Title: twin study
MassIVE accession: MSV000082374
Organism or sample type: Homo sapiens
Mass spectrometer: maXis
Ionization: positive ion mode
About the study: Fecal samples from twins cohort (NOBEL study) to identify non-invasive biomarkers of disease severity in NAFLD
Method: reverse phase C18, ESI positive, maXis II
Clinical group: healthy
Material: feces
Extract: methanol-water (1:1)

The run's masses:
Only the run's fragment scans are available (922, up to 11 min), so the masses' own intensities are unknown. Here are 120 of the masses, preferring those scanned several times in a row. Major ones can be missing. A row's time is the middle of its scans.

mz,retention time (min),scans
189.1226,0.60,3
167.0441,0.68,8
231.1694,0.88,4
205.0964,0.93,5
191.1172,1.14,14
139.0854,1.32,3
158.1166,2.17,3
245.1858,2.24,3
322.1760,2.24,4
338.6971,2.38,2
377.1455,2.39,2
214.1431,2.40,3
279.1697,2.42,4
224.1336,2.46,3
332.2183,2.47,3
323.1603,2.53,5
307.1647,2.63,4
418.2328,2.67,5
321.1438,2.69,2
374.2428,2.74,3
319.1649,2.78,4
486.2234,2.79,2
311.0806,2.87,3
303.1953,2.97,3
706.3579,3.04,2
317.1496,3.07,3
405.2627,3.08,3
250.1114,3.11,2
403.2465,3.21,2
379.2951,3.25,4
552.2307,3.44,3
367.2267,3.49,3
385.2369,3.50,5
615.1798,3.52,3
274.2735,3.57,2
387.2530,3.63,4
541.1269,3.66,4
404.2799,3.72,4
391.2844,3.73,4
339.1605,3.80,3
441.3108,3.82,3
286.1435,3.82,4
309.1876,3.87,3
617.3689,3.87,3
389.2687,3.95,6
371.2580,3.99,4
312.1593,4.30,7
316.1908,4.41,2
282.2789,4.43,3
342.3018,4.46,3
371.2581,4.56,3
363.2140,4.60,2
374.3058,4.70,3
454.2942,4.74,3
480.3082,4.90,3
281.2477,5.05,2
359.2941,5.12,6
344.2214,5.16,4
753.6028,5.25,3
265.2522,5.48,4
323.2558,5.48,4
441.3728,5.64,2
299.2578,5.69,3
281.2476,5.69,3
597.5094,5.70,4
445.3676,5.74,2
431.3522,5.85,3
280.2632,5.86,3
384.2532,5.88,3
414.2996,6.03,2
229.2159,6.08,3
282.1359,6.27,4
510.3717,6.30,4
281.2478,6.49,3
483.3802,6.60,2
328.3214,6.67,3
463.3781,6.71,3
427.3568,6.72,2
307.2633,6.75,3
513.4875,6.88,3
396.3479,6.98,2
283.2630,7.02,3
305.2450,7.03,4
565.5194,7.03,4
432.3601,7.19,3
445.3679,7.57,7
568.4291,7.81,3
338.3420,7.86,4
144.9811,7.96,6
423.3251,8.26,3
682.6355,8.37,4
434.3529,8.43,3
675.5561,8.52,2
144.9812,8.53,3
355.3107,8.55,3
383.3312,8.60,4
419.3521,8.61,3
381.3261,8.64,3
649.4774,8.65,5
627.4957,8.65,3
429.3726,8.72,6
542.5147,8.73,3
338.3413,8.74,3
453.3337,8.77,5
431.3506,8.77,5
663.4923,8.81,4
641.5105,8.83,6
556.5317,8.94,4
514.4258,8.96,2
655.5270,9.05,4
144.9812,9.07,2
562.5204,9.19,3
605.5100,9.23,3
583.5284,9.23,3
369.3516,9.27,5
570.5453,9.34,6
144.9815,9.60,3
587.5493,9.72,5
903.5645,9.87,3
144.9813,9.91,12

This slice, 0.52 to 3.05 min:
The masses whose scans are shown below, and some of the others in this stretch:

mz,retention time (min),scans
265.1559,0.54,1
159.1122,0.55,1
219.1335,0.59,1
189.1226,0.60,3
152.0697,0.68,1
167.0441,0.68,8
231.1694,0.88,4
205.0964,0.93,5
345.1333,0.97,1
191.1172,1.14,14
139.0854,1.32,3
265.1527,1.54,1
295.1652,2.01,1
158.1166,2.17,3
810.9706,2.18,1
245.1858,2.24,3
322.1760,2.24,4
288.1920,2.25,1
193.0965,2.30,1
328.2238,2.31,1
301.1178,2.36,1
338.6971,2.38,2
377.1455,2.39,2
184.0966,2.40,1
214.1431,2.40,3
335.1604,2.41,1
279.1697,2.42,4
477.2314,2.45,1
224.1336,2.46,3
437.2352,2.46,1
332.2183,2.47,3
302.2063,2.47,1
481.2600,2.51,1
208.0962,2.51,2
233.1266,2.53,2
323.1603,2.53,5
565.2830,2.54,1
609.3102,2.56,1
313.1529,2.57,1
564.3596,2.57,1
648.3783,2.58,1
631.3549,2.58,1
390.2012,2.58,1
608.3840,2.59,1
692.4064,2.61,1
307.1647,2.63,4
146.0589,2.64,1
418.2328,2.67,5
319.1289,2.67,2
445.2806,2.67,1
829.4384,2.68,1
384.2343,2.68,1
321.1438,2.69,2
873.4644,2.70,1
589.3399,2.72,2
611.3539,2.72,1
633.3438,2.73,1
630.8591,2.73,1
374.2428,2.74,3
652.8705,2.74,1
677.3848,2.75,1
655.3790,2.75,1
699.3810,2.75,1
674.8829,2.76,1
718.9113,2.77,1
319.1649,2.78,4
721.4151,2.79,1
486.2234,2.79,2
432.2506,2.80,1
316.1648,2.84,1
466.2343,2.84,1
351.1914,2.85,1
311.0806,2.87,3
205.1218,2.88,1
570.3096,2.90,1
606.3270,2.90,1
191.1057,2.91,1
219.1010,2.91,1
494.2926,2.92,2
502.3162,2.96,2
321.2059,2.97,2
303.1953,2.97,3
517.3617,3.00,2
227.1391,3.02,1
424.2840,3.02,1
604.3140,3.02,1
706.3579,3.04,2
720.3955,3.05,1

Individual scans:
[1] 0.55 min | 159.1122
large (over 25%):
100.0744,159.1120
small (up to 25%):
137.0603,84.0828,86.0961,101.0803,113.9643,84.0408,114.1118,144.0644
Ion C7H15N2O2+, likely [M+H]+ of C7H14N2O2; structure open. (p = 0.80).
Peak formulas, by exact mass: 86.0961 = C5H12N+; 100.0744 = C5H10NO+; 159.1120 = precursor

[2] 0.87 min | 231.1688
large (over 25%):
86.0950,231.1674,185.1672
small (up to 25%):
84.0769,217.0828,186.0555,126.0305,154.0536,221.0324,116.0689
Formula: undetermined. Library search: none.

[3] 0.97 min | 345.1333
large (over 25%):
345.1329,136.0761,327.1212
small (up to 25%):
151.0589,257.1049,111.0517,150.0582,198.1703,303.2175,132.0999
Mass differences fit H2O to 327.1212. By mass alone: 136.0761 C8H10NO+. Formula: undetermined. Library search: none.

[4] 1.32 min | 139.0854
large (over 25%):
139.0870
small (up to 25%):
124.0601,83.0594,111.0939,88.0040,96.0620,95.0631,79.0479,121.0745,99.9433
Mass differences fit H2O to 121.0745. By mass alone: 83.0594 C4H7N2+. Formula: undetermined. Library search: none.

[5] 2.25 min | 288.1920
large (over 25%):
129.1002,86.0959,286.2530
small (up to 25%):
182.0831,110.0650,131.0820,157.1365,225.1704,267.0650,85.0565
Composition C13H26N3O4+; not identified further. This scan alone may not settle the call.

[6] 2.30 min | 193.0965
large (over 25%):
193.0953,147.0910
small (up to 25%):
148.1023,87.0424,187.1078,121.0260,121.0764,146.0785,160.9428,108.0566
Ion C10H13N2O2+, likely [M+H]+ of C10H12N2O2; structure open.

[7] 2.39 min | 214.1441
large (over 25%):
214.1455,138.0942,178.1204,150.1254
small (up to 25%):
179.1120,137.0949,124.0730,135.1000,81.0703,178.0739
By mass alone: 135.1000 C6H15O3+, 81.0703 C6H9+. Formula: undetermined. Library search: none.

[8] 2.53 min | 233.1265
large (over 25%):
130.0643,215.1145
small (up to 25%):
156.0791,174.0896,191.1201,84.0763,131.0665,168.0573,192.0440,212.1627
[M+H]+ of C13H16N2O2, probably Tryptophan ethyl ester, CCOC(=O)C(N)Cc1c[nH]c2ccccc12. This scan alone may not settle the call. (p = 0.72).
Peak formulas, by exact mass: 130.0643 = C9H8N+ indolylmethyl (quinolinium); 168.0573 = C12H8O+•; 174.0896 = C11H12NO+
Ranked candidates for C13H16N2O2 [M+H]+: Tryptophan ethyl ester, CCOC(=O)C(N)Cc1c[nH]c2ccccc12: 0.72; none of these: 0.28

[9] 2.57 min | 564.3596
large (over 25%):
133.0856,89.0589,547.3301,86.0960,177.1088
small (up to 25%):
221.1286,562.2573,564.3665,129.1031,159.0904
Composition C24H54NO13+; not identified further. (p = 0.91).
Peak formulas, by exact mass: 89.0589 = C4H9O2+; 133.0856 = C6H13O3+; 547.3301 = C24H51O13+

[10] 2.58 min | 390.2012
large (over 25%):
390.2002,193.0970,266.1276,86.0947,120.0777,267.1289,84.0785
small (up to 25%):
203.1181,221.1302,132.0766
Formula: undetermined. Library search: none.

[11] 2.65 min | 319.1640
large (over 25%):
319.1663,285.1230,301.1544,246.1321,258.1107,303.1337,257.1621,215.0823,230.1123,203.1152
Composition C17H23N2O4+; not identified further. This scan alone may not settle the call.

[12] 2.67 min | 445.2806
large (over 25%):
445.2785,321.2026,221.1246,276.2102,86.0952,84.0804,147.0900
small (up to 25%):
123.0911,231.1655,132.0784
By mass alone: 123.0911 C7H11N2+, 86.0952 C5H12N+, 84.0804 C5H10N+. Formula: undetermined. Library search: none.

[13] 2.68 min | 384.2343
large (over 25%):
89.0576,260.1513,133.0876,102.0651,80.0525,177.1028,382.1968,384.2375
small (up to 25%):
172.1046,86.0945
By mass alone: 102.0651 C3H8N3O+. Formula: undetermined. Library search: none.

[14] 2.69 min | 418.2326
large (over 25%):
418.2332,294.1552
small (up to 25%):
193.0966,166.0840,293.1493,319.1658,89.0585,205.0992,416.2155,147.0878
Ion formula probably C22H32N3O5+. This scan alone may not settle the call. (p = 0.77).
Peak formulas, by exact mass: 193.0966 = C10H13N2O2+; 205.0992 = C16H13+; 293.1493 = C15H21N2O4+; 294.1552 = C15H22N2O4+•; 319.1658 = C17H23N2O4+; 418.2332 = precursor

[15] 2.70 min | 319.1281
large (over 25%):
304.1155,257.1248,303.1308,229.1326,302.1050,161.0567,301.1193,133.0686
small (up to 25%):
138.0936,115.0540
By mass alone: 115.0540 C9H7+. Formula: undetermined. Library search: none.

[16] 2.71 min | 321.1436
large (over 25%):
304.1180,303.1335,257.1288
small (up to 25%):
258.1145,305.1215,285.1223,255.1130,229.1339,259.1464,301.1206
Composition C16H21N2O5+; not identified further. (p = 1.00).
Peak formulas, by exact mass: 229.1339 = C14H17N2O+; 255.1130 = C15H15N2O2+; 257.1288 = C15H17N2O2+; 285.1223 = C16H17N2O3+; 303.1335 = C16H19N2O4+; 304.1180 = C16H18NO5+

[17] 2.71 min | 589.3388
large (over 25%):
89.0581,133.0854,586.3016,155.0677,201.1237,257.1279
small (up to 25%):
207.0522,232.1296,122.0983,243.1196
Formula: undetermined. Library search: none.

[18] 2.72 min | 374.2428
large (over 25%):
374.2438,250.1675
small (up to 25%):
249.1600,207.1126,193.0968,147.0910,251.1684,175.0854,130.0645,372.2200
Ion C21H32N3O3+, likely [M+H]+ of C21H31N3O3; structure open. This scan alone may not settle the call. (p = 0.79).
Peak formulas, by exact mass: 130.0645 = C9H8N+; 147.0910 = C9H11N2+; 175.0854 = C10H11N2O+; 193.0968 = C10H13N2O2+; 207.1126 = C11H15N2O2+; 249.1600 = C14H21N2O2+; 250.1675 = C14H22N2O2+•; 374.2438 = precursor

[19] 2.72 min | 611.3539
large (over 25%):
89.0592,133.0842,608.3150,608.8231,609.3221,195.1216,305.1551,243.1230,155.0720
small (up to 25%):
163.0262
By mass alone: 89.0592 C4H9O2+. Formula: undetermined. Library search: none.

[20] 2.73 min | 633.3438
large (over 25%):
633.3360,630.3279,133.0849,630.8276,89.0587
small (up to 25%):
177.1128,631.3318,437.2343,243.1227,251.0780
By mass alone: 89.0587 C4H9O2+. Formula: undetermined. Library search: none.

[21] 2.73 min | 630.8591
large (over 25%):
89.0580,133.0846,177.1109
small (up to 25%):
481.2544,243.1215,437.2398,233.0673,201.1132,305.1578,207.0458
Formula: undetermined. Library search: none.

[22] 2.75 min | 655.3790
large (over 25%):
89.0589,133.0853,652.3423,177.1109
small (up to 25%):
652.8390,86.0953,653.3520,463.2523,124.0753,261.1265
By mass alone: 89.0589 C4H9O2+, 86.0953 C5H12N+. Formula: undetermined. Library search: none.

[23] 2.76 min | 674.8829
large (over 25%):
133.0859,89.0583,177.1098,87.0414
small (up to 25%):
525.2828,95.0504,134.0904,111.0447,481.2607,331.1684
By mass alone: 133.0859 C6H13O3+, 111.0447 C6H7O2+. Formula: undetermined. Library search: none.

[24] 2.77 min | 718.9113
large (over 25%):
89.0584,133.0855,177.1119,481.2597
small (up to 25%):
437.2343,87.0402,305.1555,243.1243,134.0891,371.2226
By mass alone: 89.0584 C4H9O2+. Formula: undetermined. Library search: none.

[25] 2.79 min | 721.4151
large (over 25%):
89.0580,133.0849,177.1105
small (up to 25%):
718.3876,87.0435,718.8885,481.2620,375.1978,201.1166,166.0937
By mass alone: 87.0435 C4H7O2+. Formula: undetermined. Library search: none.

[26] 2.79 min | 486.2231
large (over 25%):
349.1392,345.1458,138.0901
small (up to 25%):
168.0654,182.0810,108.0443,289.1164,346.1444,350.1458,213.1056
By mass alone: 168.0654 C8H10NO3+, 108.0443 C6H6NO+. Formula: undetermined. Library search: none.

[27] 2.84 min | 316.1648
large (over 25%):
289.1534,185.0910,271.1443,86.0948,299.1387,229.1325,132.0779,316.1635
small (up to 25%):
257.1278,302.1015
Ion C17H22N3O3+, likely [M+H]+ of C17H21N3O3; structure open. (p = 0.82).
Peak formulas, by exact mass: 185.0910 = C8H13N2O3+; 229.1325 = C14H17N2O+; 257.1278 = C15H17N2O2+; 271.1443 = C16H19N2O2+; 289.1534 = C16H21N2O3+; 299.1387 = C17H19N2O3+; 316.1635 = precursor
Ranked candidates for C17H21N3O3 [M+H]+: CC(C)CC1NC(=O)C2CC3(O)c4ccccc4NC3N2C1=O: 0.07; CC(C)CC1C(=O)NC(Cc2c[nH]c3ccccc23)C(=O)N1O: 0.04; CC(C)CC1NC(=O)C(Cc2c[nH]c3ccccc23)N(O)C1=O: 0.03; CC1CCCN1C(=O)OC(=O)C(N)Cc1c[nH]c2ccccc12: 0.03; none of these: 0.83

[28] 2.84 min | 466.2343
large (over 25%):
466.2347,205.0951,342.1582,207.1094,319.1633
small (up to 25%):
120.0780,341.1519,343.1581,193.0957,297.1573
Formula: undetermined. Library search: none.

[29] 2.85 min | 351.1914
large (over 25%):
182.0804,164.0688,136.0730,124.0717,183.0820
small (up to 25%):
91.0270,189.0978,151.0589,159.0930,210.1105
Ion C18H27N2O5+, likely [M+H]+ of C18H26N2O5; structure open. (p = 0.80).
Peak formulas, by exact mass: 151.0589 = C5H11O5+; 182.0804 = C9H12NO3+; 210.1105 = C11H16NO3+
Ranked candidates for C18H26N2O5 [M+H]+: CN(C)c1ccc(C(=O)OCC(=O)NC2CCCCC(O)C2)cc1O (in silico): 0.10; none of these: 0.90

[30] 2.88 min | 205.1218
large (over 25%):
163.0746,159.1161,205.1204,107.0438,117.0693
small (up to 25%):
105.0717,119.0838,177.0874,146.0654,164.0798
Ion C13H17O2+, likely [M+H]+ of C13H16O2; structure open. This scan alone may not settle the call. (p = 0.75).
Peak formulas, by exact mass: 117.0693 = C9H9+; 159.1161 = C12H15+; 163.0746 = C10H11O2+; 205.1204 = precursor

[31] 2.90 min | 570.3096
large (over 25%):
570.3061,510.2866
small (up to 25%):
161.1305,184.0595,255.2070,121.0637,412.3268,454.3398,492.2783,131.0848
Ion formula probably C29H48NO8S+. (p = 0.55).
Peak formulas, by exact mass: 121.0637 = C8H9O+; 131.0848 = C10H11+; 184.0595 = C8H10NO4+; 492.2783 = C27H42NO5S+; 510.2866 = C27H44NO6S+; 570.3061 = precursor

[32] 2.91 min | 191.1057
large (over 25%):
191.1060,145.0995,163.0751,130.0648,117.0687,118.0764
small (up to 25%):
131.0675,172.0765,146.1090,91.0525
Composition C12H15O2+; not identified further. This scan alone may not settle the call.

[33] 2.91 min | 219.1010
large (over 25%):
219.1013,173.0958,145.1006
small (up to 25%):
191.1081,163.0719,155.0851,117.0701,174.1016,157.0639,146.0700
Composition C13H15O3+; not identified further. (p = 1.00). Likely class: Phenylpropanoic acids.
Peak formulas, by exact mass: 117.0701 = C9H9+; 145.1006 = C11H13+; 155.0851 = C12H11+; 157.0639 = C11H9O+; 173.0958 = C12H13O+; 219.1013 = precursor

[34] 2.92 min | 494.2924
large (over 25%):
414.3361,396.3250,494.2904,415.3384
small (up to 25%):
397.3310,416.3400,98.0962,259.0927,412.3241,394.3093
Ion C27H44NO5S+, likely [M+H]+ of C27H43NO5S; structure open. (p = 0.79).
Peak formulas, by exact mass: 396.3250 = C27H42NO+; 414.3361 = C27H44NO2+; 494.2904 = precursor

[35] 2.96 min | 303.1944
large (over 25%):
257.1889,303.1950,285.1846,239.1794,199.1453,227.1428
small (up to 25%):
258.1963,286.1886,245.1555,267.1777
Composition C19H27O3+; not identified further. This scan alone may not settle the call. (p = 0.97).
Peak formulas, by exact mass: 227.1428 = C16H19O+; 239.1794 = C18H23+; 257.1889 = C18H25O+; 258.1963 = C18H26O+•; 285.1846 = C19H25O2+; 303.1950 = precursor

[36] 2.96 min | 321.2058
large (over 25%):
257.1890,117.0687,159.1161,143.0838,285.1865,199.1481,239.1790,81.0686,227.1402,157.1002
Ion C19H29O4+, likely [M+H]+ of C19H28O4; structure open.

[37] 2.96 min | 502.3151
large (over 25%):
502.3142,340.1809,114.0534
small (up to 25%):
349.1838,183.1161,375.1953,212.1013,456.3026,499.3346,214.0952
Ion formula probably C29H44NO6+. This scan alone may not settle the call. Some main peaks are unassigned, so the spectrum may be mixed.

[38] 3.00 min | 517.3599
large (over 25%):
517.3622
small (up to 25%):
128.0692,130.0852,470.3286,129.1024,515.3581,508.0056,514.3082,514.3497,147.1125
Ion formula probably C30H49N2O5+. This scan alone may not settle the call. (p = 0.68).
Peak formulas, by exact mass: 128.0692 = C6H10NO2+; 129.1024 = C6H13N2O+; 130.0852 = C6H12NO2+; 147.1125 = C6H15N2O2+; 517.3622 = precursor

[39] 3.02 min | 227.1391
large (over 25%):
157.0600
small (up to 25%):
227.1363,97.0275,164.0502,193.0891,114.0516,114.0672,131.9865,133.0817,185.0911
Tentatively pentobarbital, CCCC(C)C1(CC)C(=O)NC(=O)NC1=O (C11H18N2O3, [M+H]+). This scan alone may not settle the call. (p = 0.53).
Peak formulas, by exact mass: 97.0275 = C5H5O2+; 157.0600 = C6H9N2O3+; 227.1363 = precursor
Ranked candidates for C11H18N2O3 [M+H]+: pentobarbital, CCCC(C)C1(CC)C(=O)NC(=O)NC1=O: 0.53; 5-ethyl-5-pentan-3-yl-1,3-diazinane-2,4,6-trione, CCC(CC)C1(CC)C(=O)NC(=O)NC1=O: 0.09; Amobarbital, CCC1(CCC(C)C)C(=O)N=C(O)NC1=O: 0.05; none of these: 0.33

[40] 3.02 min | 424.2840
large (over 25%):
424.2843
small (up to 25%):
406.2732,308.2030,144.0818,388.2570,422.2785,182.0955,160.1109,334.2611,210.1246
Mass differences fit H2O to 406.2732. By mass alone: 160.1109 C11H14N+. Formula: undetermined. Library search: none.

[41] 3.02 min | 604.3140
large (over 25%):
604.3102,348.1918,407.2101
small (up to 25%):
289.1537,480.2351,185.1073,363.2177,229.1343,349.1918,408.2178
Formula: undetermined. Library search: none.

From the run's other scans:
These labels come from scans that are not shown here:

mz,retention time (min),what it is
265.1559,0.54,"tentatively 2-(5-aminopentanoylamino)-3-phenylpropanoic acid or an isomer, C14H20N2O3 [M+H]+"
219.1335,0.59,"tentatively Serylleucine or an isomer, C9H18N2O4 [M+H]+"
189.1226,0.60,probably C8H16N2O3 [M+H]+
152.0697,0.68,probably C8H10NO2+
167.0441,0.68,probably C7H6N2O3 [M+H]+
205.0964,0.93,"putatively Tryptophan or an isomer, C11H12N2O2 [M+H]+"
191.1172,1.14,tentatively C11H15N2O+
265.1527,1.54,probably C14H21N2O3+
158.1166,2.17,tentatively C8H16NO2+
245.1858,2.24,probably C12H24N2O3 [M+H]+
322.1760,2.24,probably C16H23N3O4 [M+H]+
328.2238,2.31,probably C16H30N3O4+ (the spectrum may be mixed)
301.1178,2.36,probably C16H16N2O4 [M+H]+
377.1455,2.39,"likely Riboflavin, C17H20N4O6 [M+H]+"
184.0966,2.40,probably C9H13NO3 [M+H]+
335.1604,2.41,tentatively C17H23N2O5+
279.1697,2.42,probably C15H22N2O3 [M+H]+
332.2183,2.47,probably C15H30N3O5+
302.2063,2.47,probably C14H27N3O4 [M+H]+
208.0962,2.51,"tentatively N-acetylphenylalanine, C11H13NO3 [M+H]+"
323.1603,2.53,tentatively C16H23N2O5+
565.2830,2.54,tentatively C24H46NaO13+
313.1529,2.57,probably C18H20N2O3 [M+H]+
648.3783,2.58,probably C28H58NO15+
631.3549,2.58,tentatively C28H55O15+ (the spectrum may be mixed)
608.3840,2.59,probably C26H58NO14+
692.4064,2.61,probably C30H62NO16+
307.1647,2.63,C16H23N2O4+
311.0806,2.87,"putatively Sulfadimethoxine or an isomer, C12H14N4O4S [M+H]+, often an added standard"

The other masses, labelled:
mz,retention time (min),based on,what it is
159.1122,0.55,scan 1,probably C7H14N2O2 [M+H]+
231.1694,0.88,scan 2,unlabelled
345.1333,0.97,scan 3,unlabelled
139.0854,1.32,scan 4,unlabelled
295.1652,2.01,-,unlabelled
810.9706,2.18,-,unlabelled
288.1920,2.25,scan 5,probably C13H26N3O4+
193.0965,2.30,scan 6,probably C10H12N2O2 [M+H]+
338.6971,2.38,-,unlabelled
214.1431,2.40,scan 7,unlabelled
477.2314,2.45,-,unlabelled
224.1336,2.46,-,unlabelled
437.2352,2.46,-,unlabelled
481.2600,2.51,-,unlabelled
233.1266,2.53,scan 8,"likely Tryptophan ethyl ester, C13H16N2O2 [M+H]+"
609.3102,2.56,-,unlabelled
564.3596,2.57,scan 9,C24H54NO13+
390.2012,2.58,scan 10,unlabelled
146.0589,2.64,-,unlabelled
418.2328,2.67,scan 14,tentatively C22H32N3O5+
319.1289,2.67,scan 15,unlabelled
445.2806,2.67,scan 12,unlabelled
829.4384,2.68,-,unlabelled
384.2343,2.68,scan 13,unlabelled
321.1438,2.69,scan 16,C16H21N2O5+
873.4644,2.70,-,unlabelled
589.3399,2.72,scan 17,unlabelled
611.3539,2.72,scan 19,unlabelled
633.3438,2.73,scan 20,unlabelled
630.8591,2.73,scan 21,unlabelled
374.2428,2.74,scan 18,probably C21H31N3O3 [M+H]+
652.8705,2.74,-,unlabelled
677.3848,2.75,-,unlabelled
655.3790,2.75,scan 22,unlabelled
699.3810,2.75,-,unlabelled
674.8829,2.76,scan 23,unlabelled
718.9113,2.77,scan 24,unlabelled
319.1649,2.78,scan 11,probably C17H23N2O4+
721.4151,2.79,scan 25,unlabelled
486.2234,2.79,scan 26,unlabelled
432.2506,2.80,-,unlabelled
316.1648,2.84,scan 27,probably C17H21N3O3 [M+H]+
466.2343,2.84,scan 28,unlabelled
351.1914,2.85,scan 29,probably C18H26N2O5 [M+H]+
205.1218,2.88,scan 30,probably C13H16O2 [M+H]+
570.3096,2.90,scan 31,tentatively C29H48NO8S+
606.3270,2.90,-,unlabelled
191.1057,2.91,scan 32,probably C12H15O2+
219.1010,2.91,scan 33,C13H15O3+
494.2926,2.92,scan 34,probably C27H43NO5S [M+H]+
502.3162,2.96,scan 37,tentatively C29H44NO6+ (the spectrum may be mixed)
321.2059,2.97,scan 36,probably C19H28O4 [M+H]+
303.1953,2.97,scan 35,probably C19H27O3+
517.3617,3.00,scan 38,tentatively C30H49N2O5+
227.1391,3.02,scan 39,"tentatively pentobarbital, C11H18N2O3 [M+H]+"
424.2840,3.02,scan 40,unlabelled
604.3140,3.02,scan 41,unlabelled
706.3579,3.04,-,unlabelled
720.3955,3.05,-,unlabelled